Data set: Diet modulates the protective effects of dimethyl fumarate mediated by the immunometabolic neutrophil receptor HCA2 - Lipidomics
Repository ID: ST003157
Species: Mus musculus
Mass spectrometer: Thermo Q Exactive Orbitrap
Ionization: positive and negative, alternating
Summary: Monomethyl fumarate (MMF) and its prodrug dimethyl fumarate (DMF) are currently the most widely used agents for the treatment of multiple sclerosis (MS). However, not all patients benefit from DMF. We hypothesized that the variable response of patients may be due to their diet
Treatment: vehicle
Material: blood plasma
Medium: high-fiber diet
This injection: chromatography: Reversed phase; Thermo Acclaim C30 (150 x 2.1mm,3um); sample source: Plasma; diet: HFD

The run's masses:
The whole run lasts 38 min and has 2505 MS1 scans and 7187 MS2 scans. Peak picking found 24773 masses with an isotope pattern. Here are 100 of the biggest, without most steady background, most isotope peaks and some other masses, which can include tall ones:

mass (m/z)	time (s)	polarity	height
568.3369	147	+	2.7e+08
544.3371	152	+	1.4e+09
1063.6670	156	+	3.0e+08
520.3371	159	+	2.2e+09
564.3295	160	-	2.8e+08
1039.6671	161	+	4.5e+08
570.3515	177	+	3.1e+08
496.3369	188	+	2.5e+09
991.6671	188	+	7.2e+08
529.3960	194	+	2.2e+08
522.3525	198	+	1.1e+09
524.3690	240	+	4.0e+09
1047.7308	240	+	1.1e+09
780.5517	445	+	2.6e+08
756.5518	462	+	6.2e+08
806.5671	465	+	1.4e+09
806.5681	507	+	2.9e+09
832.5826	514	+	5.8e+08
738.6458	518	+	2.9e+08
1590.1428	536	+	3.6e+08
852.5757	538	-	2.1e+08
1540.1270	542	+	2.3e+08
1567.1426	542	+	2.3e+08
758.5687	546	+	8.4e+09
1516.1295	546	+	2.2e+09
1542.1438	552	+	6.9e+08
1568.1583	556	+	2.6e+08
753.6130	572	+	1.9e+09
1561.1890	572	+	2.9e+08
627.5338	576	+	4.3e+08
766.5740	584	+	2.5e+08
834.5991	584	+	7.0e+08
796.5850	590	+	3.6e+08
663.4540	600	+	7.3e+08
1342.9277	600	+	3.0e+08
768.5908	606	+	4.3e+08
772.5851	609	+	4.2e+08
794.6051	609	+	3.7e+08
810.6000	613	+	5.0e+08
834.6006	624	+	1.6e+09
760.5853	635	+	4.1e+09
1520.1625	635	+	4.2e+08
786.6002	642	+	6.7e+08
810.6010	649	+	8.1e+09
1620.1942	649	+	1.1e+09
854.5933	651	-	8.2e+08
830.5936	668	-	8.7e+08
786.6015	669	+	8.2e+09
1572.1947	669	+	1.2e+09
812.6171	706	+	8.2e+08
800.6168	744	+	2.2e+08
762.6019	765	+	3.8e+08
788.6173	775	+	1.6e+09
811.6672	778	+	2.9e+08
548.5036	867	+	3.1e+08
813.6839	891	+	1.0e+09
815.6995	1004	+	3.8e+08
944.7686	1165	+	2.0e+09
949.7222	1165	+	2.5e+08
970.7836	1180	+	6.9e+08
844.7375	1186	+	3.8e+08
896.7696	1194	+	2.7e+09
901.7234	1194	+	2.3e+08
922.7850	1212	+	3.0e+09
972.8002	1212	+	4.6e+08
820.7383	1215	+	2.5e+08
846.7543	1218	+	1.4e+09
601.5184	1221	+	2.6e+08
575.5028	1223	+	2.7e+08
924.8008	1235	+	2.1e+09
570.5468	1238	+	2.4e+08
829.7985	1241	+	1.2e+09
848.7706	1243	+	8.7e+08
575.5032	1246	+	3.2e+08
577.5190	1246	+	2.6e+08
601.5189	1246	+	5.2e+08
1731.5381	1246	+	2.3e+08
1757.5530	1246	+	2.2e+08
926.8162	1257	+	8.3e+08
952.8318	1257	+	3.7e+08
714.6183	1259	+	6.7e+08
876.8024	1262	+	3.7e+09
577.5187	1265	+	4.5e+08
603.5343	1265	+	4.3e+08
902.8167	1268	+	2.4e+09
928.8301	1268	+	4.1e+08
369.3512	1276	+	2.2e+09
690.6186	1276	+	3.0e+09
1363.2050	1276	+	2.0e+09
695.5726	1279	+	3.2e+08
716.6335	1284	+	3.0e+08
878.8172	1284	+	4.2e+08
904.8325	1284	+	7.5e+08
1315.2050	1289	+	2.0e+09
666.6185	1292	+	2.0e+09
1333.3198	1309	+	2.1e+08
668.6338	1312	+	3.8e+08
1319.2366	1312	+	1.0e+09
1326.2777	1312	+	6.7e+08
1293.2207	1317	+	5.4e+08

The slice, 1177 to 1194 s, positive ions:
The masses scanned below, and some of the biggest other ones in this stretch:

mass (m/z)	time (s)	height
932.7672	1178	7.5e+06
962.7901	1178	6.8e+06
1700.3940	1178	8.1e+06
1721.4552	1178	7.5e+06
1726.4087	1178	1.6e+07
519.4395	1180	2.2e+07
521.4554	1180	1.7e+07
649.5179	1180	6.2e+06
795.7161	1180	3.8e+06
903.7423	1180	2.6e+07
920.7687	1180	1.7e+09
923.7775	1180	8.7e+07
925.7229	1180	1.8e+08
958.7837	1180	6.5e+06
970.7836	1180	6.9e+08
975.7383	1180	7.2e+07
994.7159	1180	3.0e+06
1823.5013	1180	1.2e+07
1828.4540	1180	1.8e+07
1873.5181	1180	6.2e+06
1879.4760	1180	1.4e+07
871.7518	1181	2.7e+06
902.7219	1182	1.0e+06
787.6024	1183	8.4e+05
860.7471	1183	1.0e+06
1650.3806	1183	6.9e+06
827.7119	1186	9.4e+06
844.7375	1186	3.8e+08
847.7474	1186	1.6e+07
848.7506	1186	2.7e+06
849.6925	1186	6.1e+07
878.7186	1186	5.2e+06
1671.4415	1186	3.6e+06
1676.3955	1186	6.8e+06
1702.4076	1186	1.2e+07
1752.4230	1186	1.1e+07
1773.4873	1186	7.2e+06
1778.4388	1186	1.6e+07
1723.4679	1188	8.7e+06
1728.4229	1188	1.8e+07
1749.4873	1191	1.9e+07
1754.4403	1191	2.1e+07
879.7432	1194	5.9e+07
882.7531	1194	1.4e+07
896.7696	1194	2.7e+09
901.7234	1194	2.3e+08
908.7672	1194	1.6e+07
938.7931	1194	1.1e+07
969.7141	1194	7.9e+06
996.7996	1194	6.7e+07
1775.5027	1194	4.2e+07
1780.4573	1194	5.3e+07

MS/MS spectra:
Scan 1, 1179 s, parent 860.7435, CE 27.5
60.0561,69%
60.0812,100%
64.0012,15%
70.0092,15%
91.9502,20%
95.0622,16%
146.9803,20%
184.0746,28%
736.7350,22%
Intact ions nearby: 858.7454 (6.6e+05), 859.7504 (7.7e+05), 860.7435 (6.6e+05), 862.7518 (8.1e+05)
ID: Tentatively the lipid PC O-42:1 (C50H100NO7P, [M+H]+). The selected precursor is its M+2 isotope peak.

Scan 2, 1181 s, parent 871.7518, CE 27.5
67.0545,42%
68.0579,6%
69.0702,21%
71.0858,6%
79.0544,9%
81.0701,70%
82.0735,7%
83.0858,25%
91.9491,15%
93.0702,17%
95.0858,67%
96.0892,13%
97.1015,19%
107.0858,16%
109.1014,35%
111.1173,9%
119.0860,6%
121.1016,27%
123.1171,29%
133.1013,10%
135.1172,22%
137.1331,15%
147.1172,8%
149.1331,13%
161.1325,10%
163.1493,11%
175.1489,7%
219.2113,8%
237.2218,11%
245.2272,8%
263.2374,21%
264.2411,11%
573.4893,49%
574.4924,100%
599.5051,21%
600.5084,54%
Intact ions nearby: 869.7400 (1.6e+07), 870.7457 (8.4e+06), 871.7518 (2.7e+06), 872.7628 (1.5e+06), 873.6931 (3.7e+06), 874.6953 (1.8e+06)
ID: Ion formula probably C55H100NO6+. The selected precursor is its M+1 isotope peak.

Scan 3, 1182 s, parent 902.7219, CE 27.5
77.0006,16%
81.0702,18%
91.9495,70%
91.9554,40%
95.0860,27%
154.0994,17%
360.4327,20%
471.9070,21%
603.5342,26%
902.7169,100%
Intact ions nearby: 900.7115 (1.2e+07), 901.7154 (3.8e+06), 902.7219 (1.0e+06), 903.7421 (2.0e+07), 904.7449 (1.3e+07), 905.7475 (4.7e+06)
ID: Ion formula probably C56H97NNaO6+. Another ion of the same compound would help confirm this.

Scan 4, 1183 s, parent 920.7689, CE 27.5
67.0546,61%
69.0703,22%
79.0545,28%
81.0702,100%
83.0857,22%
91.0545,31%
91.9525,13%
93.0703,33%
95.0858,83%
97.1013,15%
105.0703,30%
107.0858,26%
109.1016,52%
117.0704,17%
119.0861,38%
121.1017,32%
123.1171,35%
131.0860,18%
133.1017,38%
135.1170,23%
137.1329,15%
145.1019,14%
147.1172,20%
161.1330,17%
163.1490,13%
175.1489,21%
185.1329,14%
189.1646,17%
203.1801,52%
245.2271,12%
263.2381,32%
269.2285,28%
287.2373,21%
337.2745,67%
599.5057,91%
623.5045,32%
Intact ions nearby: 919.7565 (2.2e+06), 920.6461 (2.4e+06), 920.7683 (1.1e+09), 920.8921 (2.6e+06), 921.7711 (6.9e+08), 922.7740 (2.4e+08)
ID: Lipid: TG 56:8 (C59H98O6, [M+NH4]+). Only the total of carbons and double bonds is known.
Fragment ions: 623.5045 C41H67O4+; 599.5057 C39H67O4+; 337.2745 C21H37O3+; 287.2373 C20H31O+; 269.2285 C20H29+; 263.2381 C18H31O+; 245.2271 C18H29+; 203.1801 C15H23+; 189.1646 C14H21+; 185.1329 C14H17+; 175.1489 C13H19+; 163.1490 C12H19+; 161.1330 C12H17+; 147.1172 C11H15+; 145.1019 C11H13+; 137.1329 C10H17+; 135.1170 C10H15+; 133.1017 C10H13+; 131.0860 C10H11+; 123.1171 C9H15+; 121.1017 C9H13+; 119.0861 C9H11+; 117.0704 C9H9+; 109.1016 C8H13+; 107.0858 C8H11+; 105.0703 C8H9+; 97.1013 C7H13+; 95.0858 C7H11+; 93.0703 C7H9+; 91.0545 C7H7+; 83.0857 C6H11+; 81.0702 C6H9+; 79.0545 C6H7+; 69.0703 C5H9+; 67.0546 C5H7+

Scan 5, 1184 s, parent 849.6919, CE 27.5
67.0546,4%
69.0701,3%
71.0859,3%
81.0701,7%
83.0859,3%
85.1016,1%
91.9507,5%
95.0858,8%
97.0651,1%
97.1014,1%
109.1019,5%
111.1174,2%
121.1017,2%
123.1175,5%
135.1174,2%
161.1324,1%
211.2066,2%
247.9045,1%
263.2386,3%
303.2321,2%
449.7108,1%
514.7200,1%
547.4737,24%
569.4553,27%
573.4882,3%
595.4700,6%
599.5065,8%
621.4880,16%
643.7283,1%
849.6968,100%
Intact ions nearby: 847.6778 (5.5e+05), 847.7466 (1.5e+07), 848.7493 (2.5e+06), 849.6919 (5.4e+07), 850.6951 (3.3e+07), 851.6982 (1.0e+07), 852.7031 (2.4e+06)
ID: Ion formula probably C53H94NaO6+.
Fragment ions: 849.6968 C53H94NaO6+ precursor; 621.4880 C39H66NaO4+; 263.2386 C18H31O+; 211.2066 C14H27O+; 161.1324 C12H17+; 135.1174 C10H15+; 123.1175 C9H15+; 121.1017 C9H13+; 111.1174 C8H15+; 109.1019 C8H13+; 97.1014 C7H13+; 97.0651 C6H9O+; 95.0858 C7H11+; 85.1016 C6H13+; 83.0859 C6H11+; 81.0701 C6H9+; 71.0859 C5H11+; 69.0701 C5H9+; 67.0546 C5H7+

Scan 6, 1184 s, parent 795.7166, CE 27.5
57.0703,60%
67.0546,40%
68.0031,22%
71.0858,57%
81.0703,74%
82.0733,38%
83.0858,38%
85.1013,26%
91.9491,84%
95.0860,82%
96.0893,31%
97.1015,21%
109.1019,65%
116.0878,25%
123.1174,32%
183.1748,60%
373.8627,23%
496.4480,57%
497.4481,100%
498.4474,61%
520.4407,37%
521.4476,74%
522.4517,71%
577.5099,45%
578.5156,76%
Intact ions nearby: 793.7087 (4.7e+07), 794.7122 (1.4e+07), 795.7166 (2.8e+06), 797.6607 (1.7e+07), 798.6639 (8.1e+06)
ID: Ion formula probably C48H95N2O6+. Another ion of the same compound would help confirm this.
Fragment ions: 578.5156 C36H68NO4+; 577.5099 C36H67NO4+•; 522.4517 C32H60NO4+; 521.4476 C32H59NO4+•; 183.1748 C12H23O+; 123.1174 C9H15+; 109.1019 C8H13+; 97.1015 C7H13+; 95.0860 C7H11+; 85.1013 C6H13+; 83.0858 C6H11+; 81.0703 C6H9+; 71.0858 C5H11+; 67.0546 C5H7+; 57.0703 C4H9+

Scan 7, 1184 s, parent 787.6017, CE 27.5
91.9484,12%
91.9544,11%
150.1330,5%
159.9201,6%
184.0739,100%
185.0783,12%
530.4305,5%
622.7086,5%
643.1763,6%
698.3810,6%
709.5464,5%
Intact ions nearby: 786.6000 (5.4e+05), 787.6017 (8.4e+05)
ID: Ion formula probably C44H85NO8P+. The selected precursor is its M+1 isotope peak.

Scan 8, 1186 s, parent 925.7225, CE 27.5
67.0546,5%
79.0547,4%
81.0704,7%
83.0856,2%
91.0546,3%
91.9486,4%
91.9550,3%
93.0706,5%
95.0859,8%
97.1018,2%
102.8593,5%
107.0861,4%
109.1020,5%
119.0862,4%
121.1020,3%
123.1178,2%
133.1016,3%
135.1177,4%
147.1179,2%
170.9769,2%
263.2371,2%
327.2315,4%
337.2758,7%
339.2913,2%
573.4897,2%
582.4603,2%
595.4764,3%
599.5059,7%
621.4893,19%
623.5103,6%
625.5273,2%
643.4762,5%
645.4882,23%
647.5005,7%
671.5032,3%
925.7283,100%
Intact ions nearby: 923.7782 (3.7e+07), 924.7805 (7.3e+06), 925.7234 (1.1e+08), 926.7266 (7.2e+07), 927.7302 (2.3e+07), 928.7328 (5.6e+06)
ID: Appears at about the same time as scan 4, and together they fit one molecule, C59H98O6, as [M+NH4]+ there and [M+Na]+ here. That would make the ion C59H98NaO6+.
Fragment ions: 925.7283 C59H98NaO6+ precursor; 595.4764 C39H63O4+; 339.2913 C21H39O3+; 337.2758 C21H37O3+; 147.1179 C11H15+; 135.1177 C10H15+; 133.1016 C10H13+; 123.1178 C9H15+; 121.1020 C9H13+; 119.0862 C9H11+; 109.1020 C8H13+; 107.0861 C8H11+; 97.1018 C7H13+; 95.0859 C7H11+; 93.0706 C7H9+; 91.0546 C7H7+; 83.0856 C6H11+; 81.0704 C6H9+; 79.0547 C6H7+; 67.0546 C5H7+

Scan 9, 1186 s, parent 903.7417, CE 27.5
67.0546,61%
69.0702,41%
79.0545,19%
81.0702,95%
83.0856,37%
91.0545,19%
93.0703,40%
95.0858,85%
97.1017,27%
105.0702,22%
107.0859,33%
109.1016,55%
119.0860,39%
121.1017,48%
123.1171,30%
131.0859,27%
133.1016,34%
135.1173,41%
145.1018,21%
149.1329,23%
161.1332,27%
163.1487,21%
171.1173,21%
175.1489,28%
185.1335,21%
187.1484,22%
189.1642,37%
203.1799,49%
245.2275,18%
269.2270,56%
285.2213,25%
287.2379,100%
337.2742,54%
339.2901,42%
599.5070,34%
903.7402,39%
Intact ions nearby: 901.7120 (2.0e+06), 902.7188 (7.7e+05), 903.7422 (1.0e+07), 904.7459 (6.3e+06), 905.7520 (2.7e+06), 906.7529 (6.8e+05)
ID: Comes out with scan 4, and the two masses fit one molecule, C59H98O6, as [M+NH4]+ there and [M+H]+ here. The ion is then C59H99O6+.
Fragment ions: 903.7402 C59H99O6+ precursor; 599.5070 C39H67O4+; 339.2901 C21H39O3+; 337.2742 C21H37O3+; 287.2379 C20H31O+; 285.2213 C20H29O+; 269.2270 C20H29+; 245.2275 C18H29+; 203.1799 C15H23+; 189.1642 C14H21+; 187.1484 C14H19+; 185.1335 C14H17+; 175.1489 C13H19+; 171.1173 C13H15+; 163.1487 C12H19+; 161.1332 C12H17+; 149.1329 C11H17+; 145.1018 C11H13+; 135.1173 C10H15+; 133.1016 C10H13+; 131.0859 C10H11+; 123.1171 C9H15+; 121.1017 C9H13+; 119.0860 C9H11+; 109.1016 C8H13+; 107.0859 C8H11+; 105.0702 C8H9+; 97.1017 C7H13+; 95.0858 C7H11+; 93.0703 C7H9+; 91.0545 C7H7+; 83.0856 C6H11+; 81.0702 C6H9+; 79.0545 C6H7+; 69.0702 C5H9+; 67.0546 C5H7+

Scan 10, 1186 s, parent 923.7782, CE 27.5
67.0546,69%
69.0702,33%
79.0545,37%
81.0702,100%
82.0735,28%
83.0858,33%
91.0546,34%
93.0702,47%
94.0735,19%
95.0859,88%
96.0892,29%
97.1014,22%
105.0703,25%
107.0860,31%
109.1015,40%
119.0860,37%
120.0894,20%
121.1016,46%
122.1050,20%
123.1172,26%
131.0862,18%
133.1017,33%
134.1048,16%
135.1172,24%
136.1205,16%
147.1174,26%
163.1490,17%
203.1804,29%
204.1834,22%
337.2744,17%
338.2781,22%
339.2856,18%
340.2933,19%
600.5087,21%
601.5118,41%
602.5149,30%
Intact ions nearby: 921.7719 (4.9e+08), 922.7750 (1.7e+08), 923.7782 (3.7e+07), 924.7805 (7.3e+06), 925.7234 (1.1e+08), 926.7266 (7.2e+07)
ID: Ion formula probably C58H103N2O6+. Another ion of the same compound would help confirm this.
Fragment ions: 602.5149 C38H68NO4+; 601.5118 C38H67NO4+•; 337.2744 C21H37O3+; 203.1804 C15H23+; 163.1490 C12H19+; 147.1174 C11H15+; 135.1172 C10H15+; 133.1017 C10H13+; 131.0862 C10H11+; 123.1172 C9H15+; 121.1016 C9H13+; 119.0860 C9H11+; 109.1015 C8H13+; 107.0860 C8H11+; 105.0703 C8H9+; 97.1014 C7H13+; 95.0859 C7H11+; 93.0702 C7H9+; 91.0546 C7H7+; 83.0858 C6H11+; 81.0702 C6H9+; 79.0545 C6H7+; 69.0702 C5H9+; 67.0546 C5H7+

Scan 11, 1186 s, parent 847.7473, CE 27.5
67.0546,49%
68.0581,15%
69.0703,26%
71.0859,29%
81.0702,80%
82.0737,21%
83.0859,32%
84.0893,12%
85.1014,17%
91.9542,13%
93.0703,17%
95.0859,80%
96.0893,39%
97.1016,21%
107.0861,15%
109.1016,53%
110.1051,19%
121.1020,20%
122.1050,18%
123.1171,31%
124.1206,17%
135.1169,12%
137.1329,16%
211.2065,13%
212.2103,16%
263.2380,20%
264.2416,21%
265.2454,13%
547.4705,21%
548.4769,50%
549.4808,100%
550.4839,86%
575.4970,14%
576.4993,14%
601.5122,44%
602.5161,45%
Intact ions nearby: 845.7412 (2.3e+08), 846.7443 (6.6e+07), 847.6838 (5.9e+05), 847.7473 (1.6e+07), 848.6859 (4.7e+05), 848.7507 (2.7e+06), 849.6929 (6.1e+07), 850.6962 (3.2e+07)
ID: Ion formula probably C52H99N2O6+. Another ion of the same compound would help confirm this.
Fragment ions: 602.5161 C38H68NO4+; 601.5122 C38H67NO4+•; 576.4993 C36H66NO4+; 575.4970 C32H67N2O6+; 550.4839 C34H64NO4+; 549.4808 C34H63NO4+•; 263.2380 C18H31O+; 211.2065 C14H27O+; 137.1329 C10H17+; 135.1169 C10H15+; 123.1171 C9H15+; 121.1020 C9H13+; 109.1016 C8H13+; 107.0861 C8H11+; 97.1016 C7H13+; 95.0859 C7H11+; 93.0703 C7H9+; 85.1014 C6H13+; 83.0859 C6H11+; 81.0702 C6H9+; 71.0859 C5H11+; 69.0703 C5H9+; 67.0546 C5H7+

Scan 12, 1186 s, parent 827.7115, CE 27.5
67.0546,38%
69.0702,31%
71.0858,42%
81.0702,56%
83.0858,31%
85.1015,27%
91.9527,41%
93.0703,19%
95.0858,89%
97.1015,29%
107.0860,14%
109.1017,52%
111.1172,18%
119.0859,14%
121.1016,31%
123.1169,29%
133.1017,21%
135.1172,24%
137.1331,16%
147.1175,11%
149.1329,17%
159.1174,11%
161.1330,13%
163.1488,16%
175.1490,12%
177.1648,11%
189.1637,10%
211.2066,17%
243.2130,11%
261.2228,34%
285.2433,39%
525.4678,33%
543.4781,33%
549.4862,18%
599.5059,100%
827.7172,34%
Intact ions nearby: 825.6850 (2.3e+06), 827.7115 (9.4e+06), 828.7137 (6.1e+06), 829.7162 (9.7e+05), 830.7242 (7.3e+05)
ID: Comes out with scan 5, and together they fit one molecule, C53H94O6, as [M+Na]+ there and [M+H]+ here. The ion is then C53H95O6+.
Fragment ions: 827.7172 C53H95O6+ precursor; 599.5059 C39H67O4+; 549.4862 C35H65O4+; 543.4781 C36H63O3+; 525.4678 C36H61O2+; 285.2433 C17H33O3+; 261.2228 C18H29O+; 243.2130 C18H27+; 211.2066 C14H27O+; 189.1637 C14H21+; 177.1648 C13H21+; 175.1490 C13H19+; 163.1488 C12H19+; 161.1330 C12H17+; 159.1174 C12H15+; 149.1329 C11H17+; 147.1175 C11H15+; 137.1331 C10H17+; 135.1172 C10H15+; 133.1017 C10H13+; 123.1169 C9H15+; 121.1016 C9H13+; 119.0859 C9H11+; 111.1172 C8H15+; 109.1017 C8H13+; 107.0860 C8H11+; 97.1015 C7H13+; 95.0858 C7H11+; 93.0703 C7H9+; 85.1015 C6H13+; 83.0858 C6H11+; 81.0702 C6H9+; 71.0858 C5H11+; 69.0702 C5H9+; 67.0546 C5H7+

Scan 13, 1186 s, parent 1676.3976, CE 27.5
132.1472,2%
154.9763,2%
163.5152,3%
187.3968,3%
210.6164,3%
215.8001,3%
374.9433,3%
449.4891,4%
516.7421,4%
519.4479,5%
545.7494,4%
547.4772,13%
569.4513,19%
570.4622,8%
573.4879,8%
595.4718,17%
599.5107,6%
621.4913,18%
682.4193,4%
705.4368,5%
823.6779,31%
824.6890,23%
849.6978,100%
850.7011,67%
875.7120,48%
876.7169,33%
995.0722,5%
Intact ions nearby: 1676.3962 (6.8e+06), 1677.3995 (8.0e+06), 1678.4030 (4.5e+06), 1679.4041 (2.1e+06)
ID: Elutes with scan 5, and the two masses fit one molecule, C53H94O6, as [M+Na]+ there and [2M+Na]+ here. That would make the ion C106H188NaO12+.

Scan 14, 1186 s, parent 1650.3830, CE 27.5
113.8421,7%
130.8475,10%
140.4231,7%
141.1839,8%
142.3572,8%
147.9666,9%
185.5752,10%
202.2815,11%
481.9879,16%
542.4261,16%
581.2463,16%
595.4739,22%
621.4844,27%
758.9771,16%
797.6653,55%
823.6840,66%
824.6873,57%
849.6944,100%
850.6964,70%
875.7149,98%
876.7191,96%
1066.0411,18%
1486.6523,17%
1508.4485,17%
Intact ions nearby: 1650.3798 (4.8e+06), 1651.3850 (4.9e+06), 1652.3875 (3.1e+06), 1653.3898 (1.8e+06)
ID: Ion formula probably C106H185O12+. Another ion of the same compound would help confirm this. Some main peaks are unassigned, so the spectrum may be mixed.

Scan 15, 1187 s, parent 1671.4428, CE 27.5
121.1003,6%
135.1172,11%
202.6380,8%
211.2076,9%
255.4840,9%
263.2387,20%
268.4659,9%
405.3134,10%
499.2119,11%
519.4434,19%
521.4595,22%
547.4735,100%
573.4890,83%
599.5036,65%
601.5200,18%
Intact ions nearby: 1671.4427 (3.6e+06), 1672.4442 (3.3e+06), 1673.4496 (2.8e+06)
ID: Ion formula C106H192NO12+; adduct and structure open. Another ion of the same compound would help confirm this. Some main peaks are unassigned, so the spectrum may be mixed.

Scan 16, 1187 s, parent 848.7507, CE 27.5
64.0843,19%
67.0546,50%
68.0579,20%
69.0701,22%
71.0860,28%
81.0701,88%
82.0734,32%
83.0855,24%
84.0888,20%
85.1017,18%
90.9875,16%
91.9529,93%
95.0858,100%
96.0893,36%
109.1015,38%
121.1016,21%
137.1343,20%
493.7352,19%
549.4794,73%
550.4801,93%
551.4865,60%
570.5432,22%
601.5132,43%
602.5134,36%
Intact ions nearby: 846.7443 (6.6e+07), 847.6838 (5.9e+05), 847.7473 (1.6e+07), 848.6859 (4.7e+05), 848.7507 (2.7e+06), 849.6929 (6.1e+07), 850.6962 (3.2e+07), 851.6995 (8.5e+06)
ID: Low-mass fragments fit 121.1016 C9H13+, 109.1015 C8H13+, 95.0858 C7H11+, 85.1017 C6H13+, 83.0855 C6H11+, 81.0701 C6H9+, 71.0860 C5H11+, 69.0701 C5H9+, 67.0546 C5H7+. No formula scored well. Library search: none.

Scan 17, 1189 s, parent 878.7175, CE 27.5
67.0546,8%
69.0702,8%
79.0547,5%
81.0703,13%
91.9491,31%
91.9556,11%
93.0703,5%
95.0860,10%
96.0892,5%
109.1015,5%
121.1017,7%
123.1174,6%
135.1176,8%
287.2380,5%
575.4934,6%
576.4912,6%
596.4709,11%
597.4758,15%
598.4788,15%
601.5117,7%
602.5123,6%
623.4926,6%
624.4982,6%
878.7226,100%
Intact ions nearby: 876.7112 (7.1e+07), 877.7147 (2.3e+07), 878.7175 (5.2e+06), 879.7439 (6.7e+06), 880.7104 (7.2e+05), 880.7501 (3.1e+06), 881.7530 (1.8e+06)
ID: Ion formula C54H97NNaO6+; adduct and structure open. Another ion of the same compound would help confirm this.
Fragment ions: 878.7226 C54H97NNaO6+ precursor; 623.4926 C38H66NNaO4+•; 601.5117 C38H67NO4+•; 598.4788 C36H65NNaO4+; 576.4912 C38H65NaO2+•; 287.2380 C20H31O+; 135.1176 C10H15+; 123.1174 C9H15+; 121.1017 C9H13+; 109.1015 C8H13+; 95.0860 C7H11+; 93.0703 C7H9+; 81.0703 C6H9+; 79.0547 C6H7+; 69.0702 C5H9+; 67.0546 C5H7+

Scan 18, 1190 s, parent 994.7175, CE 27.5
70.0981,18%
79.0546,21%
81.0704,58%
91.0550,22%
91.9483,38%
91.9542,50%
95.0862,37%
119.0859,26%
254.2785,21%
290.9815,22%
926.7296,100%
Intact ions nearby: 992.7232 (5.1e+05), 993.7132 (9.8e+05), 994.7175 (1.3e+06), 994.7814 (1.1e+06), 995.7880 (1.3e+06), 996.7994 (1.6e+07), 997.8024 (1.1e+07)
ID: Low-mass fragments fit 119.0859 C9H11+, 95.0862 C7H11+, 91.0550 C7H7+, 81.0704 C6H9+, 79.0546 C6H7+. Often a marker: 91.0550 (benzyl or tropylium); isomers are possible. No formula scored well. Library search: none.

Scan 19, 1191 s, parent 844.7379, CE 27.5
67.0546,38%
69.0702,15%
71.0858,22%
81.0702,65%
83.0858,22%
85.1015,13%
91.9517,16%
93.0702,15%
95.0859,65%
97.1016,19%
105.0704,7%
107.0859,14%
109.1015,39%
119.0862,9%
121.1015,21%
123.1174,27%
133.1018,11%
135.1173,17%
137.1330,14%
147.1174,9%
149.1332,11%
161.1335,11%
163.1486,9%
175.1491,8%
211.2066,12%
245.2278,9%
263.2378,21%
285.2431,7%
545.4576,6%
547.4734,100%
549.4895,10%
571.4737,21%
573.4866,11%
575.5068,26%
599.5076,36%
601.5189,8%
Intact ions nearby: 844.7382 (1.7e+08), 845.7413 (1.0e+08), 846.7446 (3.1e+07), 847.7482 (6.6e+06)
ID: Comes out with scan 5, and the two masses fit one molecule, C53H94O6, as [M+Na]+ there and [M+NH4]+ here. Level 3: TG 50:4 | C53H94O6 | [M+NH4]+.
Fragment ions: 601.5189 C39H69O4+; 599.5076 C39H67O4+; 575.5068 C37H67O4+; 573.4866 C37H65O4+; 571.4737 C37H63O4+; 549.4895 C35H65O4+; 547.4734 C35H63O4+; 545.4576 C35H61O4+; 285.2431 C17H33O3+; 263.2378 C18H31O+; 245.2278 C18H29+; 211.2066 C14H27O+; 175.1491 C13H19+; 163.1486 C12H19+; 161.1335 C12H17+; 149.1332 C11H17+; 147.1174 C11H15+; 137.1330 C10H17+; 135.1173 C10H15+; 133.1018 C10H13+; 123.1174 C9H15+; 121.1015 C9H13+; 119.0862 C9H11+; 109.1015 C8H13+; 107.0859 C8H11+; 105.0704 C8H9+; 97.1016 C7H13+; 95.0859 C7H11+; 93.0702 C7H9+; 85.1015 C6H13+; 83.0858 C6H11+; 81.0702 C6H9+; 71.0858 C5H11+; 69.0702 C5H9+; 67.0546 C5H7+

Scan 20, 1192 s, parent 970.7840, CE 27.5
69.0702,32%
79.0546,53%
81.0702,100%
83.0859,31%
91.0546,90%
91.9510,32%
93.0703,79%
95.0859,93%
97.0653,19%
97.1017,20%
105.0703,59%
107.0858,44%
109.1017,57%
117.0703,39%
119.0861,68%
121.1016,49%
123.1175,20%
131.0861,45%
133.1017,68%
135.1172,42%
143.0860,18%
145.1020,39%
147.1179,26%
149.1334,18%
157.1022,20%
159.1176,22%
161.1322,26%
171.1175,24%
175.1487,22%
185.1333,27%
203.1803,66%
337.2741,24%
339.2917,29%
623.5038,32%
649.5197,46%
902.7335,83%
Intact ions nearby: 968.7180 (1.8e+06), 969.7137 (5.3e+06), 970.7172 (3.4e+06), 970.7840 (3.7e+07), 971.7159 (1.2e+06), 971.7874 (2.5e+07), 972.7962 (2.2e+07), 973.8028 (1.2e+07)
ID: Ion formula probably C63H104NO6+.
Fragment ions: 902.7335 C59H98O6+•; 649.5197 C43H69O4+; 623.5038 C41H67O4+; 339.2917 C21H39O3+; 337.2741 C21H37O3+; 203.1803 C15H23+; 185.1333 C14H17+; 175.1487 C13H19+; 171.1175 C13H15+; 161.1322 C12H17+; 159.1176 C12H15+; 157.1022 C12H13+; 149.1334 C11H17+; 147.1179 C11H15+; 145.1020 C11H13+; 143.0860 C11H11+; 135.1172 C10H15+; 133.1017 C10H13+; 131.0861 C10H11+; 123.1175 C9H15+; 121.1016 C9H13+; 119.0861 C9H11+; 117.0703 C9H9+; 109.1017 C8H13+; 107.0858 C8H11+; 105.0703 C8H9+; 97.1017 C7H13+; 97.0653 C6H9O+; 95.0859 C7H11+; 93.0703 C7H9+; 91.0546 C7H7+; 83.0859 C6H11+; 81.0702 C6H9+; 79.0546 C6H7+; 69.0702 C5H9+

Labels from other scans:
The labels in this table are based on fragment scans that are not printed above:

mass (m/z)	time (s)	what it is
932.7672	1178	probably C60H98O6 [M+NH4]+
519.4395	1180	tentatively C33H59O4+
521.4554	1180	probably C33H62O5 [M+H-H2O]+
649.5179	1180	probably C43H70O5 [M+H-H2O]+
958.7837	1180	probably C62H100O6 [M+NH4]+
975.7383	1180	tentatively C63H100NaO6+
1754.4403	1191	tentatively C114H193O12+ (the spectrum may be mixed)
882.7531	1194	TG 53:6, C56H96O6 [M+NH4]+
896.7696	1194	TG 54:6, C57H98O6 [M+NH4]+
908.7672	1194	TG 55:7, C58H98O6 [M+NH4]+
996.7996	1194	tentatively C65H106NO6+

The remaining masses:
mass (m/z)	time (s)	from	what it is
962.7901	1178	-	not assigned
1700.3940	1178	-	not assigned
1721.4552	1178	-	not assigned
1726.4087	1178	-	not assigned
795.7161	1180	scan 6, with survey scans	probably an isotope peak of 792.7057, and not the ion that its scan alone suggests
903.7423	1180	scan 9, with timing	probably [M+H]+ of the molecule that gives 920.7687 (TG 56:8)
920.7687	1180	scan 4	TG 56:8, C59H98O6 [M+NH4]+
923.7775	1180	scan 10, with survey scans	probably an isotope peak of 920.7687, and not the ion that its scan alone suggests
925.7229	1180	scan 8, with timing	probably [M+Na]+ of the molecule that gives 920.7687 (TG 56:8)
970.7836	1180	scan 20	tentatively C63H104NO6+
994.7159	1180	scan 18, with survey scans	probably an isotope peak of 993.7120
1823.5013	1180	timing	probably [2M+NH4]+ of the molecule that gives 920.7687 (TG 56:8)
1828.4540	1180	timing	probably [2M+Na]+ of the molecule that gives 920.7687 (TG 56:8)
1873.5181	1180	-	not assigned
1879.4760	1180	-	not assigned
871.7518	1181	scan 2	perhaps an isotope peak of C55H100NO6+
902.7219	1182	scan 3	tentatively C56H97NNaO6+
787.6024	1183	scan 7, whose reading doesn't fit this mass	not assigned
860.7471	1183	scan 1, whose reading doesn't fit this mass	not assigned
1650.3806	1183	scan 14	tentatively C106H185O12+ (the spectrum may be mixed)
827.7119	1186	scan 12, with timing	probably [M+H]+ of the molecule that gives 844.7375 (TG 50:4)
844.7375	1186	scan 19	TG 50:4, C53H94O6 [M+NH4]+
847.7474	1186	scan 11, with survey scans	probably an isotope peak of 844.7375, and not the ion that its scan alone suggests
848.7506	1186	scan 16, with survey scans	probably an isotope peak of 844.7375
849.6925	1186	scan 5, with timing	probably [M+Na]+ of the molecule that gives 844.7375 (TG 50:4)
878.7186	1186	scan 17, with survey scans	probably an isotope peak of 875.7081, and not the ion that its scan alone suggests
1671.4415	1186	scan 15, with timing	probably [2M+NH4]+ of the molecule that gives 844.7375 (TG 50:4)
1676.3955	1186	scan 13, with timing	probably [2M+Na]+ of the molecule that gives 844.7375 (TG 50:4)
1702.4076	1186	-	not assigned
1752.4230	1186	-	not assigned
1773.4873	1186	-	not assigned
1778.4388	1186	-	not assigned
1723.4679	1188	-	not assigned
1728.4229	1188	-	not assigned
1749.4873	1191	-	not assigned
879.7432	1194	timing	probably [M+H]+ of the molecule that gives 896.7696 (TG 54:6)
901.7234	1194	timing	probably [M+Na]+ of the molecule that gives 896.7696 (TG 54:6)
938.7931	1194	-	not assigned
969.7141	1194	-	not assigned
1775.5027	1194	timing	probably [2M+NH4]+ of the molecule that gives 896.7696 (TG 54:6)
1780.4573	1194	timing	probably [2M+Na]+ of the molecule that gives 896.7696 (TG 54:6)

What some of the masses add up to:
- At 1180 s, 5 masses probably come from one molecule, TG 56:8 (C59H98O6): 920.7687 [M+NH4]+, 903.7423 [M+H]+, 925.7229 [M+Na]+, 1828.4540 [2M+Na]+ and 1823.5013 [2M+NH4]+.
- At 1186 s, 5 masses probably come from one molecule, TG 50:4 (C53H94O6): 844.7375 [M+NH4]+, 827.7119 [M+H]+, 849.6925 [M+Na]+, 1676.3955 [2M+Na]+ and 1671.4415 [2M+NH4]+.
- At 1194 s, 5 masses probably come from one molecule, TG 54:6 (C57H98O6): 896.7696 [M+NH4]+, 879.7432 [M+H]+, 901.7234 [M+Na]+, 1780.4573 [2M+Na]+ and 1775.5027 [2M+NH4]+.